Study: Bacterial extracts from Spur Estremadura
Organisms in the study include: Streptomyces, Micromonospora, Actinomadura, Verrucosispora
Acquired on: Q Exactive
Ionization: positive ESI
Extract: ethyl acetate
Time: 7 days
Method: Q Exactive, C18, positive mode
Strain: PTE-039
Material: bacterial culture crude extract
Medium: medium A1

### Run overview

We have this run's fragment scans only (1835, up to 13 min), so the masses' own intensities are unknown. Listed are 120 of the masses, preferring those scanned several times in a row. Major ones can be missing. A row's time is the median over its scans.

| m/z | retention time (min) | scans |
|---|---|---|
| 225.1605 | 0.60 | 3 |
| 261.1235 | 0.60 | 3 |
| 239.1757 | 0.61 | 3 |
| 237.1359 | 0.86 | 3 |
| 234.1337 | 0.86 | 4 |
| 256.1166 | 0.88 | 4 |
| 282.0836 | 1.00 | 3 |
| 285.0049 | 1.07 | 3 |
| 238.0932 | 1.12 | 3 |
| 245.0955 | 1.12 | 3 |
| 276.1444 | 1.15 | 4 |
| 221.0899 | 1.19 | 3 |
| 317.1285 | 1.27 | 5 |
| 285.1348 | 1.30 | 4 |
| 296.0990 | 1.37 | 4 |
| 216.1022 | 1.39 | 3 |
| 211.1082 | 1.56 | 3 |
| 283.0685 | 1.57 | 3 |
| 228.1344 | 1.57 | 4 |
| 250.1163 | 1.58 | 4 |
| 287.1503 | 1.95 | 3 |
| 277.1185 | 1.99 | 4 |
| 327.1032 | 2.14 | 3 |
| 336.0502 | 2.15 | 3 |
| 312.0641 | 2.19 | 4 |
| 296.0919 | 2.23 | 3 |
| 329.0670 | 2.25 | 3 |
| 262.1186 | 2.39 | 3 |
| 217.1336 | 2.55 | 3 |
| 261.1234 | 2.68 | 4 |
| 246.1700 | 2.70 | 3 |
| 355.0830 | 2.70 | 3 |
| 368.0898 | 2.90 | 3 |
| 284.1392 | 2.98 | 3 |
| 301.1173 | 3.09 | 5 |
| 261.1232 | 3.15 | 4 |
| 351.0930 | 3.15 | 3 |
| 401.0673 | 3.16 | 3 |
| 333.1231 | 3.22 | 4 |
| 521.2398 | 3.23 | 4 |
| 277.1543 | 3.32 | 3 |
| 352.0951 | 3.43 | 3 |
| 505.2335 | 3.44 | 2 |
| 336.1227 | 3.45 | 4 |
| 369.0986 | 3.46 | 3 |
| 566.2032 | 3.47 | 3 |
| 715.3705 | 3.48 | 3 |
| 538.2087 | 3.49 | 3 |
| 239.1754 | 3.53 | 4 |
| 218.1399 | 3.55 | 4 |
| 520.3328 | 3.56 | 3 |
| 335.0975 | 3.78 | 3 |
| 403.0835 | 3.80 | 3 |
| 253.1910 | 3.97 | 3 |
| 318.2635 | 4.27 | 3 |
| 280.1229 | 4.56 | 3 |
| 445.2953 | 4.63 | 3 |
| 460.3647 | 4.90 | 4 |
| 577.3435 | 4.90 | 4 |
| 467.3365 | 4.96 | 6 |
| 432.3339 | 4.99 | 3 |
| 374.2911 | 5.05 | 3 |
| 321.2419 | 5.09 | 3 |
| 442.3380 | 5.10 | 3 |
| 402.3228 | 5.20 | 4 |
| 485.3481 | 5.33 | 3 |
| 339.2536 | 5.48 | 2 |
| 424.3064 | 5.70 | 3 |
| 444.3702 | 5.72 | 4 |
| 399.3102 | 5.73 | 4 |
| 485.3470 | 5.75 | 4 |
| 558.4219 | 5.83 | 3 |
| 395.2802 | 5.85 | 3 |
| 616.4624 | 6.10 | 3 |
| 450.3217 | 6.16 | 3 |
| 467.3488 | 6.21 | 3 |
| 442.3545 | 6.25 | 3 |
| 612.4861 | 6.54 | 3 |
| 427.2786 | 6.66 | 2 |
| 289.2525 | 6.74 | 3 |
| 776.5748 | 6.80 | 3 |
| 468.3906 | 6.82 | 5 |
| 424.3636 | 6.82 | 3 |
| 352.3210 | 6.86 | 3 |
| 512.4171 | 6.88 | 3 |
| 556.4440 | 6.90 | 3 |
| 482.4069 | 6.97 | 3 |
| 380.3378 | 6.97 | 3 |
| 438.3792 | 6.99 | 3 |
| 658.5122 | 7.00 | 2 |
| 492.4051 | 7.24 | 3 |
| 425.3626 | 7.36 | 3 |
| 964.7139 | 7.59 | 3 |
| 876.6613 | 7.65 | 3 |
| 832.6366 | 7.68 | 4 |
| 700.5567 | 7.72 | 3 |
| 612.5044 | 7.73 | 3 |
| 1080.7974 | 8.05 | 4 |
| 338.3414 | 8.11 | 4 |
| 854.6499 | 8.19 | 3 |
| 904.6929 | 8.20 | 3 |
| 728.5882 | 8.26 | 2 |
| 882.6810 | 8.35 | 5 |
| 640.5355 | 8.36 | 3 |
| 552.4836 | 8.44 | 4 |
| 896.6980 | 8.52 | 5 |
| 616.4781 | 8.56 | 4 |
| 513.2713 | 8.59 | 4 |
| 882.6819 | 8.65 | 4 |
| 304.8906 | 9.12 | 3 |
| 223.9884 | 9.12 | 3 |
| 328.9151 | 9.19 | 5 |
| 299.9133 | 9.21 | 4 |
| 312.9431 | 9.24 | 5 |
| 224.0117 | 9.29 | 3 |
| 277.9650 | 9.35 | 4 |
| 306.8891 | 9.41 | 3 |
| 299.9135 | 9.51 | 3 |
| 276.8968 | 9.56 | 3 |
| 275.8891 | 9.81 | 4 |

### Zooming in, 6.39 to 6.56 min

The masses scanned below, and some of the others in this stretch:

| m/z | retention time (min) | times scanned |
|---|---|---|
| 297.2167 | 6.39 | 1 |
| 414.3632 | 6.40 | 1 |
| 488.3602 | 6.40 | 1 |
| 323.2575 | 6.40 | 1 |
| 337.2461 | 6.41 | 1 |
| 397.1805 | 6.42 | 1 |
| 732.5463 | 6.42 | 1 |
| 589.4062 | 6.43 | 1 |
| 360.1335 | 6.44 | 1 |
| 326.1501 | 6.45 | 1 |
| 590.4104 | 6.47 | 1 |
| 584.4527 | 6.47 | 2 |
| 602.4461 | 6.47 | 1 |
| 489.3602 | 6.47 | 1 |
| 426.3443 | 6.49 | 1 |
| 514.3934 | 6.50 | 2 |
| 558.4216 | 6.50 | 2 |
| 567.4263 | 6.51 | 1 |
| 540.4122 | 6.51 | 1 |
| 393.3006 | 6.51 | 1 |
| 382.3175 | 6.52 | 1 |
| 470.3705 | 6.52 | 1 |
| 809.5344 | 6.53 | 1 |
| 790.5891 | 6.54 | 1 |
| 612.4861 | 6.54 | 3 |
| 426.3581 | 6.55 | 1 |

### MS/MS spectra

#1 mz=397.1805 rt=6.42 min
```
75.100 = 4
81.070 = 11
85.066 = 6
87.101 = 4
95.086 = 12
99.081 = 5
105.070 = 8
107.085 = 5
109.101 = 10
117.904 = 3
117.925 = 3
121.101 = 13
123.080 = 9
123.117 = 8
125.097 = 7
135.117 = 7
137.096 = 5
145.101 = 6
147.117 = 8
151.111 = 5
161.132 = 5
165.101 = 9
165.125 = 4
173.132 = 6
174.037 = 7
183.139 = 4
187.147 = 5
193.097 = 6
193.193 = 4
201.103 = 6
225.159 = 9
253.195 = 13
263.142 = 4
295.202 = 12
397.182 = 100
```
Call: Best ion formula, uncertain: C22H30NaO3S+. This ion alone may not settle the call.
Peak assignments: 397.182 precursor; 263.142 C17H20NaO+; 253.195 C19H25+; 183.139 C11H19O2+; 173.132 C13H17+; 165.125 C9H18NaO+; 161.132 C12H17+; 151.111 C10H15O+; 147.117 C11H15+; 145.101 C11H13+; 137.096 C9H13O+; 135.117 C10H15+; 125.097 C8H13O+; 123.117 C9H15+; 123.080 C8H11O+; 121.101 C9H13+; 109.101 C8H13+; 107.085 C8H11+; 105.070 C8H9+; 99.081 C6H11O+; 95.086 C7H11+; 85.066 C5H9O+; 81.070 C6H9+

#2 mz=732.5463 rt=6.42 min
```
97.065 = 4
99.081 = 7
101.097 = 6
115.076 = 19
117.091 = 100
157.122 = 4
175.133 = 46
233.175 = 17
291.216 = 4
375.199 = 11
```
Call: [M+NH4]+ of C36H74O13, probably PPG (12), CC(O)COC(C)COC(C)COC(C)COC(C)COC(C)COC(C)COC(C)COC(C)COC(C)COC(C)COC(C)CO.
Possible structures for C36H74O13 [M+NH4]+ (probability): PPG (12), CC(O)COC(C)COC(C)COC(C)COC(C)COC(C)COC(C)COC(C)COC(C)COC(C)COC(C)COC(C)CO 0.89; something else 0.11
Peak assignments: 291.216 C15H31O5+; 233.175 C12H25O4+; 175.133 C9H19O3+; 117.091 C6H13O2+; 115.076 C6H11O2+; 101.097 C6H13O+; 99.081 C6H11O+

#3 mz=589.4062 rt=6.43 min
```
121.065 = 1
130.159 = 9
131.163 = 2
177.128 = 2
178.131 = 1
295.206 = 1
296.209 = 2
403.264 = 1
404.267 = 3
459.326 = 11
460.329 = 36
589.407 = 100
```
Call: Ion formula C33H58NaO7+; adduct and structure open. This ion alone may not settle the call.

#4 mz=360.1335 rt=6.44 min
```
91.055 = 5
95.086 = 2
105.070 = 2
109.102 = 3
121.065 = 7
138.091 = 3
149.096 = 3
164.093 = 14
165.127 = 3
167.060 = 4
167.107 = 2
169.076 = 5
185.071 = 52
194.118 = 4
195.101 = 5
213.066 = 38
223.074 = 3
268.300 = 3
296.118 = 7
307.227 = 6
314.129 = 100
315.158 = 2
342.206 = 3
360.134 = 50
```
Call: [M+H]+ of C21H17N3O3, probably O=C(NC(Cc1ccccc1)C(=O)O)c1nccc2c1[nH]c1ccccc12.
Possible structures for C21H17N3O3 [M+H]+ (probability): O=C(NC(Cc1ccccc1)C(=O)O)c1nccc2c1[nH]c1ccccc12 0.72; something else 0.28
Peak assignments: 360.134 precursor; 314.129 C20H16N3O+ loss of CH2O2; 296.118 C20H14N3+ loss of CH2O2 + H2O; 213.066 C12H9N2O2+; 185.071 C11H9N2O+; 169.076 C11H9N2+ from *c1nccc2c1[nH]c1ccccc12; 121.065 C8H9O+; 91.055 C7H7+ benzyl/tropylium

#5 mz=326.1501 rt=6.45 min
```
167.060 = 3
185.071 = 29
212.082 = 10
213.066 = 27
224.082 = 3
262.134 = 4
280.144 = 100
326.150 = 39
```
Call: Likely formula C18H19N3O3 ([M+H]+, ion C18H20N3O3+).
Possible structures for C18H19N3O3 [M+H]+ (probability): CCC(C)C(NC(=O)c1cc2c(cn1)[nH]c1ccccc12)C(=O)O 0.05; CC(C)CC(NC(=O)c1nccc2c1[nH]c1ccccc12)C(=O)O (in silico) 0.04; CC(C)CC(NC(=O)c1cc2c(cn1)[nH]c1ccccc12)C(=O)O 0.03; something else 0.88
Peak assignments: 326.150 precursor; 280.144 C17H18N3O+ loss of CH2O2; 213.066 C12H9N2O2+; 212.082 C12H10N3O+; 185.071 C11H9N2O+

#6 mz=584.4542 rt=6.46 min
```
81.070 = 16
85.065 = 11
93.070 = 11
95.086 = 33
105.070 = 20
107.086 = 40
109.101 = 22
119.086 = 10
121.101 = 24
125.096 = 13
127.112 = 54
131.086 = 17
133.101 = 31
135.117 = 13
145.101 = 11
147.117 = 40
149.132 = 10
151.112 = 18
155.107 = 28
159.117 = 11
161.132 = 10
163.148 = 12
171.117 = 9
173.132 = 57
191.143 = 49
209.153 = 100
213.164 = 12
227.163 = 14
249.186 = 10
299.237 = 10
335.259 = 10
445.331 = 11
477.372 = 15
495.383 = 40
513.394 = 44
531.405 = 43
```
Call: Likely formula C33H58O7 ([M+NH4]+, ion C33H62NO7+).
Peak assignments: 531.405 C33H55O5+ loss of 2 H2O + NH3; 513.394 C33H53O4+; 495.383 C33H51O3+; 335.259 C21H35O3+; 299.237 C21H31O+; 249.186 C16H25O2+; 213.164 C16H21+; 209.153 C13H21O2+; 191.143 C13H19O+; 173.132 C13H17+; 171.117 C13H15+; 163.148 C12H19+; 161.132 C12H17+; 159.117 C12H15+; 155.107 C9H15O2+; 151.112 C10H15O+; 149.132 C11H17+; 147.117 C11H15+; 145.101 C11H13+; 135.117 C10H15+; 133.101 C10H13+; 131.086 C10H11+; 127.112 C8H15O+; 125.096 C8H13O+; 121.101 C9H13+; 119.086 C9H11+; 109.101 C8H13+; 107.086 C8H11+; 105.070 C8H9+; 95.086 C7H11+; 93.070 C7H9+; 85.065 C5H9O+; 81.070 C6H9+

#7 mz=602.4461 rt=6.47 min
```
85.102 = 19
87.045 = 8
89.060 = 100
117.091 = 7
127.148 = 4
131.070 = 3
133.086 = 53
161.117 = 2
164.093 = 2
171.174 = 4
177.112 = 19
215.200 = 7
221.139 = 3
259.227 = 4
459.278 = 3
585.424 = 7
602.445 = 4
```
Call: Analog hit: Polidocanol | CCCCCCCCCCCCOCCOCCOCCOCCOCCOCCOCCOCCOCCO | [M+NH4]+ | delta +1.9793 | +O -CH2. Formula C29H60O11, [M+NH4]+. The scaffold is a hypothesis.
Peak assignments: 602.445 precursor; 585.424 C29H61O11+ loss of NH3; 259.227 C15H31O3+; 221.139 C10H21O5+; 215.200 C13H27O2+; 177.112 C8H17O4+; 171.174 C11H23O+; 161.117 C8H17O3+; 133.086 C6H13O3+; 131.070 C6H11O3+; 127.148 C9H19+; 117.091 C6H13O2+; 89.060 C4H9O2+; 87.045 C4H7O2+; 85.102 C6H13+

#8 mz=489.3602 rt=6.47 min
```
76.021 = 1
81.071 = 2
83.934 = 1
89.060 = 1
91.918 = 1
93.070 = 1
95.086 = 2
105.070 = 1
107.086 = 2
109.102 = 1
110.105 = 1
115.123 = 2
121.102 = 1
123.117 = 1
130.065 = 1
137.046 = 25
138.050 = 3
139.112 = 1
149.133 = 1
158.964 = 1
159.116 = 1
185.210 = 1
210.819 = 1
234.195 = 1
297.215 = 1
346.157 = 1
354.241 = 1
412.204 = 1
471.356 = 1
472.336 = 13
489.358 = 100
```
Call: By mass alone: 137.046 C5H5N4O+, 121.102 C9H13+, 115.123 C6H15N2+, 109.102 C8H13+, 107.086 C8H11+, 105.070 C8H9+, 81.071 C6H9+.

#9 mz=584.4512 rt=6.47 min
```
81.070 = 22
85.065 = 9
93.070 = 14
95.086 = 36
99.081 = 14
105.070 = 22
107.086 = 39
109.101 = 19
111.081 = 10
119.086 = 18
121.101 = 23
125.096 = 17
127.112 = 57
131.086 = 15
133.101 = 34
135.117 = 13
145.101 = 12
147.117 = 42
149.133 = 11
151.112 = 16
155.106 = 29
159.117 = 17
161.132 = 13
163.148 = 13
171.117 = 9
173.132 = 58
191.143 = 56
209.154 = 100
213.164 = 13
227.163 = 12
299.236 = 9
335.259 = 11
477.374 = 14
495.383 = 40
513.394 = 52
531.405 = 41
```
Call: Likely formula C33H58O7 ([M+NH4]+, ion C33H62NO7+).
Peak assignments: 531.405 C33H55O5+ loss of 2 H2O + NH3; 513.394 C33H53O4+; 495.383 C33H51O3+; 335.259 C21H35O3+; 299.236 C21H31O+; 213.164 C16H21+; 209.154 C13H21O2+; 191.143 C13H19O+; 173.132 C13H17+; 171.117 C13H15+; 163.148 C12H19+; 161.132 C12H17+; 159.117 C12H15+; 155.106 C9H15O2+; 151.112 C10H15O+; 149.133 C11H17+; 147.117 C11H15+; 145.101 C11H13+; 135.117 C10H15+; 133.101 C10H13+; 131.086 C10H11+; 127.112 C8H15O+; 125.096 C8H13O+; 121.101 C9H13+; 119.086 C9H11+; 111.081 C7H11O+; 109.101 C8H13+; 107.086 C8H11+; 105.070 C8H9+; 99.081 C6H11O+; 95.086 C7H11+; 93.070 C7H9+; 85.065 C5H9O+; 81.070 C6H9+

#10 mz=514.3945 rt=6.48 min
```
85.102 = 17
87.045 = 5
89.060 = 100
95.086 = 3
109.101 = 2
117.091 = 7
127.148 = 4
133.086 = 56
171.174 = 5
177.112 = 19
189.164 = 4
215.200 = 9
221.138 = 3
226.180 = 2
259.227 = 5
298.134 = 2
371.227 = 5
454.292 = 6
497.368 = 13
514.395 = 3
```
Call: Tentatively CCCCCCCCCOCCOCCOCCOCCOCCOCCOCCOCCO (C25H52O9, [M+NH4]+).
Possible structures for C25H52O9 [M+NH4]+ (probability): CCCCCCCCCOCCOCCOCCOCCOCCOCCOCCOCCO 0.64; something else 0.36
Peak assignments: 514.395 precursor; 497.368 C25H53O9+ loss of NH3; 371.227 C16H35O9+; 259.227 C15H31O3+; 215.200 C13H27O2+; 177.112 C8H17O4+; 171.174 C11H23O+; 133.086 C6H13O3+; 117.091 C6H13O2+; 89.060 C4H9O2+; 87.045 C4H7O2+; 85.102 C6H13+

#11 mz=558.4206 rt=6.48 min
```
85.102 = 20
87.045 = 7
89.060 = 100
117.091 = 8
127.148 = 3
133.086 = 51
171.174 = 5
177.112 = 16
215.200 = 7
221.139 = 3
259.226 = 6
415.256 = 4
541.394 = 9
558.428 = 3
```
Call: Tentatively CCCCCCCCCOCCOCCOCCOCCOCCOCCOCCOCCOCCO (C27H56O10, [M+NH4]+). Likely class: Organooxygen compounds.
Possible structures for C27H56O10 [M+NH4]+ (probability): CCCCCCCCCOCCOCCOCCOCCOCCOCCOCCOCCOCCO 0.70; something else 0.30
Peak assignments: 541.394 C27H57O10+ loss of NH3; 259.226 C15H31O3+; 215.200 C13H27O2+; 177.112 C8H17O4+; 171.174 C11H23O+; 133.086 C6H13O3+; 117.091 C6H13O2+; 89.060 C4H9O2+; 87.045 C4H7O2+; 85.102 C6H13+

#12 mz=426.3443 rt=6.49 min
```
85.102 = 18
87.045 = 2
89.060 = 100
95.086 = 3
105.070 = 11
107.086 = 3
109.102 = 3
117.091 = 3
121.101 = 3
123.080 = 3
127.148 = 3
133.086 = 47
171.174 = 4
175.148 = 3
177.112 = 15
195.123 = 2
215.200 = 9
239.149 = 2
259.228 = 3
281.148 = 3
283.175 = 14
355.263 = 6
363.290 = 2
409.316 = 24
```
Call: Tentatively CCCCCCCCCOCCOCCOCCOCCOCCOCCO (C21H44O7, [M+NH4]+).
Possible structures for C21H44O7 [M+NH4]+ (probability): CCCCCCCCCOCCOCCOCCOCCOCCOCCO 0.64; something else 0.36
Peak assignments: 409.316 C21H45O7+ loss of NH3; 283.175 C12H27O7+; 215.200 C13H27O2+; 177.112 C8H17O4+; 171.174 C11H23O+; 133.086 C6H13O3+; 105.070 C8H9+; 89.060 C4H9O2+; 85.102 C6H13+

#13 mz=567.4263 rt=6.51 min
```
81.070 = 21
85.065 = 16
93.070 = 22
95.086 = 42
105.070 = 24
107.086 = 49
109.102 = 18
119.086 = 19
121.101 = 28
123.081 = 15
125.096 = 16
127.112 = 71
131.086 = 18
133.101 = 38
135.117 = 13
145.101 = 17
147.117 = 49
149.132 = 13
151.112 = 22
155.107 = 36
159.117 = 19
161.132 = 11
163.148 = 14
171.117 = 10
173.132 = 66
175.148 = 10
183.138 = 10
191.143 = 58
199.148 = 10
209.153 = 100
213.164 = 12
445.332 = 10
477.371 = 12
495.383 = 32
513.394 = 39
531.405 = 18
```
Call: Comes out with scan 6, and together they fit one molecule, C33H58O7, as [M+NH4]+ there and [M+H]+ here. The ion is then C33H59O7+.
Peak assignments: 531.405 C33H55O5+ loss of 2 H2O; 513.394 C33H53O4+ loss of 3 H2O; 495.383 C33H51O3+; 213.164 C16H21+; 209.153 C13H21O2+; 199.148 C15H19+; 191.143 C13H19O+; 183.138 C11H19O2+; 175.148 C13H19+; 173.132 C13H17+; 171.117 C13H15+; 163.148 C12H19+; 161.132 C12H17+; 159.117 C12H15+; 155.107 C9H15O2+; 151.112 C10H15O+; 149.132 C11H17+; 147.117 C11H15+; 145.101 C11H13+; 135.117 C10H15+; 133.101 C10H13+; 131.086 C10H11+; 127.112 C8H15O+; 125.096 C8H13O+; 123.081 C8H11O+; 121.101 C9H13+; 119.086 C9H11+; 109.102 C8H13+; 107.086 C8H11+; 105.070 C8H9+; 95.086 C7H11+; 93.070 C7H9+; 85.065 C5H9O+; 81.070 C6H9+

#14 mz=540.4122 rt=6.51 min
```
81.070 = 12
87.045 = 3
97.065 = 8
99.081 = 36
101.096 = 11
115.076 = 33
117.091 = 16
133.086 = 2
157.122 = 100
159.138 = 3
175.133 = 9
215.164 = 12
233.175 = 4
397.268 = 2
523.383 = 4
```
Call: Likely formula C27H54O9 ([M+NH4]+, ion C27H58NO9+).
Possible structures for C27H54O9 [M+NH4]+ (probability): C=CCOCC(C)OCC(C)OCC(C)OCC(C)OCC(C)OCC(C)OCC(C)OCC(C)O (in silico) 0.20; something else 0.80
Peak assignments: 233.175 C12H25O4+; 215.164 C12H23O3+; 175.133 C9H19O3+; 157.122 C9H17O2+; 117.091 C6H13O2+; 115.076 C6H11O2+; 101.096 C6H13O+; 99.081 C6H11O+; 97.065 C6H9O+; 81.070 C6H9+

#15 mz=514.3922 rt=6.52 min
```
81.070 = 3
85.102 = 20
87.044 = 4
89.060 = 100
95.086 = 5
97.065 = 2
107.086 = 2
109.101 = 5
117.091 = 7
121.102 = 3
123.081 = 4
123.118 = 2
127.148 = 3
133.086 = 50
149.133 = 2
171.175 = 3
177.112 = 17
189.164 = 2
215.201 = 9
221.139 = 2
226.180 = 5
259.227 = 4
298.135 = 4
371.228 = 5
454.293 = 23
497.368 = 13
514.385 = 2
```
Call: Tentatively CCCCCCCCCOCCOCCOCCOCCOCCOCCOCCOCCO (C25H52O9, [M+NH4]+). Likely class: Organooxygen compounds.
Possible structures for C25H52O9 [M+NH4]+ (probability): CCCCCCCCCOCCOCCOCCOCCOCCOCCOCCOCCO 0.62; something else 0.38
Peak assignments: 497.368 C25H53O9+ loss of NH3; 371.228 C16H35O9+; 226.180 C13H24NO2+; 215.201 C13H27O2+; 177.112 C8H17O4+; 133.086 C6H13O3+; 117.091 C6H13O2+; 109.101 C8H13+; 95.086 C7H11+; 89.060 C4H9O2+; 87.044 C4H7O2+; 85.102 C6H13+

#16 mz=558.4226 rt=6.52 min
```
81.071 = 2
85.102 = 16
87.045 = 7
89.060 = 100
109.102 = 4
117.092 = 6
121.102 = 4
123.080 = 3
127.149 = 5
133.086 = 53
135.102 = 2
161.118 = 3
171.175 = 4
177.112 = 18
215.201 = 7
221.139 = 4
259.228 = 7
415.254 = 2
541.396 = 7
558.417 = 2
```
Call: Tentatively CCCCCCCCCOCCOCCOCCOCCOCCOCCOCCOCCOCCO (C27H56O10, [M+NH4]+).
Possible structures for C27H56O10 [M+NH4]+ (probability): CCCCCCCCCOCCOCCOCCOCCOCCOCCOCCOCCOCCO 0.69; something else 0.31
Peak assignments: 558.417 precursor; 541.396 C27H57O10+ loss of NH3; 259.228 C15H31O3+; 221.139 C10H21O5+; 215.201 C13H27O2+; 177.112 C8H17O4+; 171.175 C11H23O+; 133.086 C6H13O3+; 127.149 C9H19+; 117.092 C6H13O2+; 89.060 C4H9O2+; 87.045 C4H7O2+; 85.102 C6H13+

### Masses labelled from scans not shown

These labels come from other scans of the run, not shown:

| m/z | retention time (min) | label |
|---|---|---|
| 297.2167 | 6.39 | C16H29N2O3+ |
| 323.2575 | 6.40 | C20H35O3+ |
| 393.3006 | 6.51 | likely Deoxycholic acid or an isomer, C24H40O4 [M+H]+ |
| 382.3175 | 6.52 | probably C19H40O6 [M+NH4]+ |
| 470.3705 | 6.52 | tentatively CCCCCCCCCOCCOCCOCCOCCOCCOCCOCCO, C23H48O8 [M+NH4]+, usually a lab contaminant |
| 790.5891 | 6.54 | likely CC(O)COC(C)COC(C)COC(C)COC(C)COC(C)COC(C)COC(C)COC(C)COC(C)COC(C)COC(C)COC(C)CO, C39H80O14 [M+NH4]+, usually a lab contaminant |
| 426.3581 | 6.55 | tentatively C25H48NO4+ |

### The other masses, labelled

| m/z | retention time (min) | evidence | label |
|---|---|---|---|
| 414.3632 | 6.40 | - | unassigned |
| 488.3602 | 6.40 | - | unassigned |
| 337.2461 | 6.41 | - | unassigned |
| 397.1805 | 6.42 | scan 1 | tentatively C22H30NaO3S+ |
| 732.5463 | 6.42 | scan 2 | likely PPG (12), C36H74O13 [M+NH4]+, usually a lab contaminant |
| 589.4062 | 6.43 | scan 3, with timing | probably [M+Na]+ of the molecule that gives 584.4527 (C33H58O7) |
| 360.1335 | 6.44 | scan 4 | likely O=C(NC(Cc1ccccc1)C(=O)O)c1nccc2c1[nH]c1ccccc12, C21H17N3O3 [M+H]+ |
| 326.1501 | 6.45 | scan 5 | probably C18H19N3O3 [M+H]+ |
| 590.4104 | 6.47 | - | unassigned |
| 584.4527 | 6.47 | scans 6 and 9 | probably C33H58O7 [M+NH4]+ |
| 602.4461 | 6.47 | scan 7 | probably C29H60O11 [M+NH4]+ |
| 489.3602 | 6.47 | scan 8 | unassigned |
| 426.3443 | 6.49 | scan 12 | tentatively CCCCCCCCCOCCOCCOCCOCCOCCOCCO, C21H44O7 [M+NH4]+, usually a lab contaminant |
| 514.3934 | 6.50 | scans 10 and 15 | tentatively CCCCCCCCCOCCOCCOCCOCCOCCOCCOCCOCCO, C25H52O9 [M+NH4]+, usually a lab contaminant |
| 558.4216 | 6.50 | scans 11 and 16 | tentatively CCCCCCCCCOCCOCCOCCOCCOCCOCCOCCOCCOCCO, C27H56O10 [M+NH4]+, usually a lab contaminant |
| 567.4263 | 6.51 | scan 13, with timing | probably [M+H]+ of the molecule that gives 584.4527 (C33H58O7) |
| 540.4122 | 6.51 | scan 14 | probably C27H54O9 [M+NH4]+ |
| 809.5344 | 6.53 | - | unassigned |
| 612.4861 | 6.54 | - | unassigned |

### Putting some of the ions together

- At 6.47 min, 3 masses probably come from one molecule, C33H58O7: 584.4527 [M+NH4]+, 567.4263 [M+H]+ and 589.4062 [M+Na]+.